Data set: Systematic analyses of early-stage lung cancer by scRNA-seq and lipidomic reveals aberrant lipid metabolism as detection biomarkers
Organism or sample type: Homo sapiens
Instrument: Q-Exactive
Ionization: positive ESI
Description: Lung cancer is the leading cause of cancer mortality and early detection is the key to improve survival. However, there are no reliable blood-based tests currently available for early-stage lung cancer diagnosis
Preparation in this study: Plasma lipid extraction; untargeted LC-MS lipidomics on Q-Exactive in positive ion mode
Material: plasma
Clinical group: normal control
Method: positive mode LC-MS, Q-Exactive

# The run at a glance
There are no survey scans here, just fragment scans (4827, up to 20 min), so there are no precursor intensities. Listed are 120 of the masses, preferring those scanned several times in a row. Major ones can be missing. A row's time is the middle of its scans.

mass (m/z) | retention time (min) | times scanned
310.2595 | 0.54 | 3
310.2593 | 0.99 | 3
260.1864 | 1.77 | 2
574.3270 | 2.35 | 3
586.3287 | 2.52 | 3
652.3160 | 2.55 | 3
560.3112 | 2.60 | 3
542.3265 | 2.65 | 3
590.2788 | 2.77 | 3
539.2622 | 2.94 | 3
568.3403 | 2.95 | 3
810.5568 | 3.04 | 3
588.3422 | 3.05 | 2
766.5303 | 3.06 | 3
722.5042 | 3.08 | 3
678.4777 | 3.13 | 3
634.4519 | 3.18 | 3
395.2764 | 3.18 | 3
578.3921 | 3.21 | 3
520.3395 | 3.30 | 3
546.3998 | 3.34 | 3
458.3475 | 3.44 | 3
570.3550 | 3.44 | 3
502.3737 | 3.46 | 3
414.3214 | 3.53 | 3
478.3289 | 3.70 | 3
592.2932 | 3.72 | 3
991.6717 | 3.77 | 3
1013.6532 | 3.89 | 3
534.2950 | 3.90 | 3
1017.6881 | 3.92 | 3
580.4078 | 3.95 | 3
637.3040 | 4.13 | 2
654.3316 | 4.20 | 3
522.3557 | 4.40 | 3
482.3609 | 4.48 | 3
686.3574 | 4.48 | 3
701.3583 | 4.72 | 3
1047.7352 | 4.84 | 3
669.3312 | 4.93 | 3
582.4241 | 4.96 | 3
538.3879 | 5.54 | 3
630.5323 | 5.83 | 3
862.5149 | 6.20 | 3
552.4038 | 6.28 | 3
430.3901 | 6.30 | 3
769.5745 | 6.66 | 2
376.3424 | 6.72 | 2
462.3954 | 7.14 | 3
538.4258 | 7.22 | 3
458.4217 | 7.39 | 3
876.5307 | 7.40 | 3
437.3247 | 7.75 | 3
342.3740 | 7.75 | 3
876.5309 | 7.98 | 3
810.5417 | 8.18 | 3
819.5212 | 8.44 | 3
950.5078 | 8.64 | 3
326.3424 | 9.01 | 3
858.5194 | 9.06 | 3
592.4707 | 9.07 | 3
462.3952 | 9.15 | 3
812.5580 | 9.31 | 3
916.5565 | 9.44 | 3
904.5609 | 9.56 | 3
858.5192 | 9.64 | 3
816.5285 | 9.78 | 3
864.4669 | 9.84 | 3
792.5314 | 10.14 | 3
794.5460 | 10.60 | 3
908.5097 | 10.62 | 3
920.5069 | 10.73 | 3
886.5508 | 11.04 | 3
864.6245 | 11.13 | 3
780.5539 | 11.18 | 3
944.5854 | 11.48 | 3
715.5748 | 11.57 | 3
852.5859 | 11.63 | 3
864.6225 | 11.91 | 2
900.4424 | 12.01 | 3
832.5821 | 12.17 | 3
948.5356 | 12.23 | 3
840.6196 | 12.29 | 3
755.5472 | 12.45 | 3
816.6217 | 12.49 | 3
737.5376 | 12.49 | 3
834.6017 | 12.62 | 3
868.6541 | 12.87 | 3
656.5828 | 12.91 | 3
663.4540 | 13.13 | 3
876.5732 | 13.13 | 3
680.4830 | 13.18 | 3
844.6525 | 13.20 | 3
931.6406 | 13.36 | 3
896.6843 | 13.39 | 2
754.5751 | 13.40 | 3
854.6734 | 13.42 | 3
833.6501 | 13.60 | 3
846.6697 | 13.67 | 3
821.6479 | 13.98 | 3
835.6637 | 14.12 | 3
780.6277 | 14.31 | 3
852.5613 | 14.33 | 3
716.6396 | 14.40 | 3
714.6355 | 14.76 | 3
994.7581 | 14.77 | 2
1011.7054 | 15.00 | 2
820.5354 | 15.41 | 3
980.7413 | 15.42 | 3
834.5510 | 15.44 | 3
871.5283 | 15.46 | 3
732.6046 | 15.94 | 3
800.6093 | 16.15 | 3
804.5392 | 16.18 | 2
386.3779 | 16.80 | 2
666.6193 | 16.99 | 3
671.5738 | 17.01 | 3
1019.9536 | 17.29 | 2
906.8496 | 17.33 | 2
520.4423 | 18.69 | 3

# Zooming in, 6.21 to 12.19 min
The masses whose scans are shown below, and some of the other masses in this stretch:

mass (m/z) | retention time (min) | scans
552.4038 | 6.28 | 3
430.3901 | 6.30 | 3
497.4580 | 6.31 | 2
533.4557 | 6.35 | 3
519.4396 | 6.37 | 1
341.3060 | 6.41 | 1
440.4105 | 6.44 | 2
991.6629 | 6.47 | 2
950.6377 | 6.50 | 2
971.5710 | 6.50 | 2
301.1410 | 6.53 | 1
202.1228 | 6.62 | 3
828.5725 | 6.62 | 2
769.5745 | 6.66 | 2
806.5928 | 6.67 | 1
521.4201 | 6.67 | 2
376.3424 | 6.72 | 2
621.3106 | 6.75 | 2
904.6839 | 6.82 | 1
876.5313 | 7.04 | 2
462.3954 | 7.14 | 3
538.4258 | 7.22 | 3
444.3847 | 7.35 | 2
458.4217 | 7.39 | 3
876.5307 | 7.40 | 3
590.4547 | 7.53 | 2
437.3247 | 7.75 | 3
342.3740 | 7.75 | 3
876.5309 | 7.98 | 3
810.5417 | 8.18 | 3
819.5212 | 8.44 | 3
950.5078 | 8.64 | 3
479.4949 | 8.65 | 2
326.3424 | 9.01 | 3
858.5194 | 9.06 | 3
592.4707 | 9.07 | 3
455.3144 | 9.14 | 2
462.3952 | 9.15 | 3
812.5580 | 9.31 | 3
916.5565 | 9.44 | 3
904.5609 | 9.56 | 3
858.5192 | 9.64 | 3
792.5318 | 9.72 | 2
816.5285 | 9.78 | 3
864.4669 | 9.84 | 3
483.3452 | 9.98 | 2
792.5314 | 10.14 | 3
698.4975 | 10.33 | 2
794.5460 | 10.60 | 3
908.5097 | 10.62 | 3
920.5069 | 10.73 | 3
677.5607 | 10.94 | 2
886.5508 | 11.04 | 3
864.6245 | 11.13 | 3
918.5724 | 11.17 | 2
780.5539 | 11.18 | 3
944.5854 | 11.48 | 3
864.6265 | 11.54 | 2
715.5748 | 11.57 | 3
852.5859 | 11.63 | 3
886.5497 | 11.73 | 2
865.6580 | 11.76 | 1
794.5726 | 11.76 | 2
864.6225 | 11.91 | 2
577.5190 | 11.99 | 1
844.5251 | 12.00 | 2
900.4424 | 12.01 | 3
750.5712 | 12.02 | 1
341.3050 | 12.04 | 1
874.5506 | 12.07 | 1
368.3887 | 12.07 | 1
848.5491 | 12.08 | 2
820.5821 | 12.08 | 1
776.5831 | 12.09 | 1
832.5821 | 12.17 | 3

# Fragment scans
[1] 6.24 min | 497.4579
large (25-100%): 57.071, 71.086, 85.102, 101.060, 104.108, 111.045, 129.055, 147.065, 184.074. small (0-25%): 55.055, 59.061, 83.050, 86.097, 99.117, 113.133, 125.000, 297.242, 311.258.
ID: Low-mass fragments fit 113.133 C8H17+, 104.108 C5H14NO+, 99.117 C7H15+, 86.097 C5H12N+, 85.102 C6H13+, 71.086 C5H11+, 59.061 C2H7N2+, 57.071 C4H9+, 55.055 C4H7+.

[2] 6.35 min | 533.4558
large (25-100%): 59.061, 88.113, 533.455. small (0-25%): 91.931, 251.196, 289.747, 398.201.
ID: Ion formula C32H62NaO4+; adduct and structure open. Another ion of the same compound would help confirm this.

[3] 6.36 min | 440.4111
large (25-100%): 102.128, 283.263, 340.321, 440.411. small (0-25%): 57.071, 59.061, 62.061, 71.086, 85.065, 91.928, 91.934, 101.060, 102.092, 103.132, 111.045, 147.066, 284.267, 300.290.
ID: Ion C27H54NO3+, likely [M+H]+ of C27H53NO3; structure open. A better scan would help confirm this. Estimated probability 0.91.
Ranked candidates for C27H53NO3 [M+H]+: 18% CCCCCCCCCCCCCCCC(=O)OCCN1C(C)(C)CC(O)CC1(C)C (in silico); 82% other
Assigned peaks: 440.411: C27H54NO3+ precursor; 340.321: C21H42NO2+; 300.290: C18H38NO2+; 283.263: C18H35O2+; 111.045: C6H7O2+; 102.128: C6H16N+; 102.092: C5H12NO+; 101.060: C5H9O2+; 85.065: C5H9O+; 71.086: C5H11+; 62.061: C2H8NO+; 57.071: C4H9+

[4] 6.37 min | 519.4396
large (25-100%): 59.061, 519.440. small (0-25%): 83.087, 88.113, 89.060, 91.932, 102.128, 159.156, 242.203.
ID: Ion formula C31H60NaO4+; adduct and structure open. Another ion of the same compound would help confirm this.

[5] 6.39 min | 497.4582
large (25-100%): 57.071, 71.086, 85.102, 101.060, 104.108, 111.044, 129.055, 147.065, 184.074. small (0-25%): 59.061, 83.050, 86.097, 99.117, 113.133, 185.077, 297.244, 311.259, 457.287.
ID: Low-mass fragments fit 113.133 C8H17+, 104.108 C5H14NO+, 99.117 C7H15+, 86.097 C5H12N+, 85.102 C6H13+, 71.086 C5H11+, 59.061 C2H7N2+, 57.071 C4H9+.

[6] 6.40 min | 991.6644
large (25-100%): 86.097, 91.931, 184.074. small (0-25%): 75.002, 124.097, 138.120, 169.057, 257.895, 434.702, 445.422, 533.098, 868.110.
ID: Tentatively the lipid LPC 16:0 or its isomer PC O-16:0 (C24H50NO7P, [2M+H]+). Another ion of the same compound would help confirm this. Estimated probability 0.52.
Assigned peaks: 184.074: C5H15NO4P+; 86.097: C5H12N+

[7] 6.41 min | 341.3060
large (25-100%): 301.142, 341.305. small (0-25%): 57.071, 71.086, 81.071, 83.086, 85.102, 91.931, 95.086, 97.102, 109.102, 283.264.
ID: Ion formula C21H41O3+; adduct and structure open. Much of the strong signal is not assigned to this ion.

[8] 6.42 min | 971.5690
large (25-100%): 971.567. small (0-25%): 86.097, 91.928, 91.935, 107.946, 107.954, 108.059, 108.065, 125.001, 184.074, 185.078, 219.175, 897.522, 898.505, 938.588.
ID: Low-mass fragments fit 108.065 C3H10NO3+, 86.097 C5H12N+.

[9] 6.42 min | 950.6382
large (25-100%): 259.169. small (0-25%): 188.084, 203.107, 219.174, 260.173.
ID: Ion formula probably C56H88NO11+. Estimated probability 0.51.
Assigned peaks: 259.169: C17H23O2+; 203.107: C13H15O2+

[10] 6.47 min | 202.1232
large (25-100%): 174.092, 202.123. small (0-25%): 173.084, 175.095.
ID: [M+H]+ of C13H15NO; best candidate, uncertain: 6-ethoxy-2,4-dimethylquinoline, CCOc1ccc2nc(C)cc(C)c2c1. Estimated probability 0.66.
Ranked candidates for C13H15NO [M+H]+: 66% 6-ethoxy-2,4-dimethylquinoline, CCOc1ccc2nc(C)cc(C)c2c1; 34% other
Assigned peaks: 202.123: C13H16NO+ precursor; 174.092: C11H12NO+ (C2H4 lost)

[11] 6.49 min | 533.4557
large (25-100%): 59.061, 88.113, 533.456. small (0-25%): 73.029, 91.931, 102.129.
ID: Ion formula C32H62NaO4+; adduct and structure open. Another ion of the same compound would help confirm this. Much of the strong signal is not assigned to this ion.

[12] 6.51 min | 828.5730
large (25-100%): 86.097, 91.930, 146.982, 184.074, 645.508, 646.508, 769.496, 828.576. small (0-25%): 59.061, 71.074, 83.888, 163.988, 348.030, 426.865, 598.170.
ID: Tentatively the lipid PC 35:1;O2 (C43H84NO10P, [M+Na]+). Estimated probability 0.58.
Assigned peaks: 828.576: C43H84NNaO10P+ precursor; 146.982: C2H5NaO4P+; 86.097: C5H12N+

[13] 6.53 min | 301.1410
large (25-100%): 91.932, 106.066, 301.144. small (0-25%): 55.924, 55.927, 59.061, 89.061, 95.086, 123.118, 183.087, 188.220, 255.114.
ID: Low-mass fragments fit 123.118 C9H15+, 106.066 C7H8N+, 95.086 C7H11+, 89.061 C4H9O2+, 59.061 C2H7N2+.

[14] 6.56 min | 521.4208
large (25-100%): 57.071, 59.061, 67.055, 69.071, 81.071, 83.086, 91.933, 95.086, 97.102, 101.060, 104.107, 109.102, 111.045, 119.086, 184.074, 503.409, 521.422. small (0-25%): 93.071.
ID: Low-mass fragments fit 119.086 C9H11+, 109.102 C8H13+, 104.107 C5H14NO+, 97.102 C7H13+, 95.086 C7H11+, 93.071 C7H9+, 83.086 C6H11+, 81.071 C6H9+, 69.071 C5H9+, 67.055 C5H7+, 59.061 C2H7N2+, 57.071 C4H9+.

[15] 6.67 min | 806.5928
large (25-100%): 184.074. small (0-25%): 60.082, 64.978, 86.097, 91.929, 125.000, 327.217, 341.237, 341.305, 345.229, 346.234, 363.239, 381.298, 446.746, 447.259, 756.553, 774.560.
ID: Comes out with scan 12, and together they fit one molecule, C43H84NO10P, as [M+Na]+ there and [M+H]+ here. Tentatively the lipid PC 35:1;O2 (C43H84NO10P, [M+H]+). Estimated probability 0.54.
Assigned peaks: 756.553: C42H79NO8P+; 363.239: C18H35O7+; 345.229: C18H33O6+; 341.305: C21H41O3+; 327.217: C18H31O5+; 184.074: C5H15NO4P+; 125.000: C2H6O4P+; 86.097: C5H12N+

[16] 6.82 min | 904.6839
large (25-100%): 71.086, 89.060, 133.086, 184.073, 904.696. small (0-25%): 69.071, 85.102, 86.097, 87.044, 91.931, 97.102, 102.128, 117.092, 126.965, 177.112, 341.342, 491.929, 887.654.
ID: The ion is best explained as C53H95NO8P+.
Assigned peaks: 887.654: C53H92O8P+ (NH3 lost); 341.342: C22H45O2+; 184.073: C5H15NO4P+; 117.092: C6H13O2+; 102.128: C6H16N+; 97.102: C7H13+; 87.044: C4H7O2+; 86.097: C5H12N+; 85.102: C6H13+; 71.086: C5H11+; 69.071: C5H9+

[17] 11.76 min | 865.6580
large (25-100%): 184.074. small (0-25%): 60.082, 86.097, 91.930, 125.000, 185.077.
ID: Low-mass fragments fit 86.097 C5H12N+, 60.082 C3H10N+.

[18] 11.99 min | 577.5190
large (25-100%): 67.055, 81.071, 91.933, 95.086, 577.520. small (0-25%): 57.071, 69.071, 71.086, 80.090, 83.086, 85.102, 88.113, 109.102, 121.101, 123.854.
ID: Ion formula C37H69O4+; adduct and structure open. Estimated probability 0.90. Class: Glycerolipids.
Assigned peaks: 577.520: C37H69O4+ precursor; 121.101: C9H13+; 109.102: C8H13+; 95.086: C7H11+; 85.102: C6H13+; 83.086: C6H11+; 81.071: C6H9+; 71.086: C5H11+; 69.071: C5H9+; 67.055: C5H7+; 57.071: C4H9+

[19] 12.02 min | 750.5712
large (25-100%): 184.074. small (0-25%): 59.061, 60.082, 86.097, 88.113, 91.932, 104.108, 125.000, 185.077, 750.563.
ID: Low-mass fragments fit 88.113 C5H14N+, 86.097 C5H12N+.

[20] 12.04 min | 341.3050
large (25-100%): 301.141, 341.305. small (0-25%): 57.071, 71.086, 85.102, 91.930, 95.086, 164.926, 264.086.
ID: Ion formula C21H41O3+; adduct and structure open. Much of the strong signal is not assigned to this ion.

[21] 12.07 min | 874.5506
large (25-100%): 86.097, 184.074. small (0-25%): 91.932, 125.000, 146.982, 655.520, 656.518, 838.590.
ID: Ion formula probably C47H82NNaO10P+. Another ion of the same compound would help confirm this. Estimated probability 0.52.
Assigned peaks: 146.982: C2H5NaO4P+; 86.097: C5H12N+

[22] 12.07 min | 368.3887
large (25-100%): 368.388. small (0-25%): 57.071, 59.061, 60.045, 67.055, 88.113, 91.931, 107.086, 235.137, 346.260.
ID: [M+H]+ of C24H49NO; probably N-docosylacetamide, CCCCCCCCCCCCCCCCCCCCCCNC(C)=O or a near isomer. Estimated probability 0.72. Class: Carboxylic acids and derivatives.
Assigned peaks: 368.388: C24H50NO+ precursor; 107.086: C8H11+; 88.113: C5H14N+; 67.055: C5H7+; 60.045: C2H6NO+; 57.071: C4H9+

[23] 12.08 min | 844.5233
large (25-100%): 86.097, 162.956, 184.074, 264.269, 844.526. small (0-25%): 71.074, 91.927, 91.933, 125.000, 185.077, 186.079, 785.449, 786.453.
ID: Probably PC 38:6, C46H80NO8P, as [M+K]+. Another ion of the same compound would help confirm this. Estimated probability 0.74.
Assigned peaks: 844.526: C46H80KNO8P+ precursor; 785.449: C43H71KO8P+ (C3H9N lost); 264.269: C18H34N+; 162.956: C2H5KO4P+; 86.097: C5H12N+

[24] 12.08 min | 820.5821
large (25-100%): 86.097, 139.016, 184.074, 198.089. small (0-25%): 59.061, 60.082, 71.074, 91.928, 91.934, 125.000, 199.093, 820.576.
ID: Ion formula probably C47H83NO8P+. A better scan would help confirm this. Estimated probability 0.73.
Assigned peaks: 198.089: C6H17NO4P+; 184.074: C5H15NO4P+; 139.016: C3H8O4P+; 125.000: C2H6O4P+; 86.097: C5H12N+; 60.082: C3H10N+

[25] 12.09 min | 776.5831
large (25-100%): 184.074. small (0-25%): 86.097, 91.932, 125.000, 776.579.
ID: Ion C42H83NO9P+, likely [M+H]+ of C42H82NO9P; structure open. Estimated probability 0.84. Class: Glycerophospholipids.
Assigned peaks: 776.579: C42H83NO9P+ precursor; 184.074: C5H15NO4P+; 125.000: C2H6O4P+; 86.097: C5H12N+

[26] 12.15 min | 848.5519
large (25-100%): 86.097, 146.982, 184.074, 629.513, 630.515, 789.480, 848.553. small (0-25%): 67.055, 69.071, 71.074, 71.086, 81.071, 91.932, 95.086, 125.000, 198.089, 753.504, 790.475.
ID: Neutral losses: C3H9N to 789.480. Low-mass fragments fit 95.086 C7H11+, 86.097 C5H12N+, 81.071 C6H9+.

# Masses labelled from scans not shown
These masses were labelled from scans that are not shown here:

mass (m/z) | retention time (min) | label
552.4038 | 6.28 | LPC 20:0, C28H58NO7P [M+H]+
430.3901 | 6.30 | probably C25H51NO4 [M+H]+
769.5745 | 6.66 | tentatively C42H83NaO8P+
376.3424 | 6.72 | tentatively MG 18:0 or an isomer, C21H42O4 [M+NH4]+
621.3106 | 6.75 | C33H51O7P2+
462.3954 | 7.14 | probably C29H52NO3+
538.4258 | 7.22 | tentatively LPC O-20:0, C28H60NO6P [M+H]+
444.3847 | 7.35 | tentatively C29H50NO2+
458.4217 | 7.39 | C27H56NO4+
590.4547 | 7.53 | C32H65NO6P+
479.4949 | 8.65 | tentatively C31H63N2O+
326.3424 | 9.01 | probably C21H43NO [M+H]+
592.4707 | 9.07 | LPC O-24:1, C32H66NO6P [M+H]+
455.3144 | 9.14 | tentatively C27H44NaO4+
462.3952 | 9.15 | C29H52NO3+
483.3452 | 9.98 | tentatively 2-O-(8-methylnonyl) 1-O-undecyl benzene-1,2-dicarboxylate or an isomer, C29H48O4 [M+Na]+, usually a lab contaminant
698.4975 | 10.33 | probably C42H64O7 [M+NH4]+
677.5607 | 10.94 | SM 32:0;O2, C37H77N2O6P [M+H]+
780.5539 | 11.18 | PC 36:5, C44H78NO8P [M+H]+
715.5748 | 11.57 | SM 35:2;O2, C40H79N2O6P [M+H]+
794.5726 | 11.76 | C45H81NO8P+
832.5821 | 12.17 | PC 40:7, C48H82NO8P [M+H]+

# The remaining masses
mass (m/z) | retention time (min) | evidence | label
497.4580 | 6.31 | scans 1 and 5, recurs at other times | unknown (perhaps background, or a peak's tail)
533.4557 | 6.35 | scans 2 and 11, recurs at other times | probably C32H62NaO4+ (perhaps background, or a peak's tail)
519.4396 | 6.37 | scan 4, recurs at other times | probably C31H60NaO4+ (perhaps background, or a peak's tail)
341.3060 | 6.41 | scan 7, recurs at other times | probably C21H41O3+ (the spectrum may be mixed) (perhaps background, or a peak's tail)
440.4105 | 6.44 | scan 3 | probably C27H53NO3 [M+H]+
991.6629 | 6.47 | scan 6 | tentatively LPC 16:0 or its isomer PC O-16:0, C24H50NO7P [2M+H]+, often an added standard
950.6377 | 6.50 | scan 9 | tentatively C56H88NO11+
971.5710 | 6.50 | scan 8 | unknown
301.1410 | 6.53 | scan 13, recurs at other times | unknown (perhaps background, or a peak's tail)
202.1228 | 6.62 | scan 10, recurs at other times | tentatively 6-ethoxy-2,4-dimethylquinoline, C13H15NO [M+H]+ (perhaps background, or a peak's tail)
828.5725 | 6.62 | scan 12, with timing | probably [M+Na]+ of the molecule that gives 806.5928 (tentatively PC 35:1;O2)
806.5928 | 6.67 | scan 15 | tentatively PC 35:1;O2, C43H84NO10P [M+H]+
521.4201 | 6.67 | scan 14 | unknown
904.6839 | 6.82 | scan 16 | C53H95NO8P+
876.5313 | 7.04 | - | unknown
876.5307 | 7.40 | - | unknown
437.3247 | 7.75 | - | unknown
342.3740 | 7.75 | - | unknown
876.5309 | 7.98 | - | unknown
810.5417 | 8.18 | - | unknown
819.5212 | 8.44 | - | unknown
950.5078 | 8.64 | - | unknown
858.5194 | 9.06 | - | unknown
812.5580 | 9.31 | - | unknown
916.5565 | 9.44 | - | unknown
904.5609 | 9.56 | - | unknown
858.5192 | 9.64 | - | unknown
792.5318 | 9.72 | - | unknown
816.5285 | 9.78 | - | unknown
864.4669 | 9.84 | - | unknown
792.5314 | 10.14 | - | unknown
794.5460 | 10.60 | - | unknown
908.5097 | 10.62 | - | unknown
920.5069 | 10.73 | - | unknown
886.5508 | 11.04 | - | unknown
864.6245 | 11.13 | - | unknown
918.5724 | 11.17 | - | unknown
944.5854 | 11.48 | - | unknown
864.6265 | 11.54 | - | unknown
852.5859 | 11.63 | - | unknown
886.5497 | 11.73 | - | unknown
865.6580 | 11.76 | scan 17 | unknown
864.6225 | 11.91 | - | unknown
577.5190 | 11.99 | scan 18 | C37H69O4+
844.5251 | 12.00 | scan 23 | likely PC 38:6, C46H80NO8P [M+K]+
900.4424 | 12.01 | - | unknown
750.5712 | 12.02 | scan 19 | unknown
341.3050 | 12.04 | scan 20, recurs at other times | probably C21H41O3+ (the spectrum may be mixed) (perhaps background, or a peak's tail)
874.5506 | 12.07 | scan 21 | tentatively C47H82NNaO10P+
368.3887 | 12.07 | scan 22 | likely N-docosylacetamide or an isomer, C24H49NO [M+H]+
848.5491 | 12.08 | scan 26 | unknown
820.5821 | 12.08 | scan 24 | tentatively C47H83NO8P+
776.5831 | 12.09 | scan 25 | probably C42H82NO9P [M+H]+

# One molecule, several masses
- At 6.67 min, 2 masses probably come from one molecule, tentatively PC 35:1;O2 (C43H84NO10P): 806.5928 [M+H]+ and 828.5725 [M+Na]+.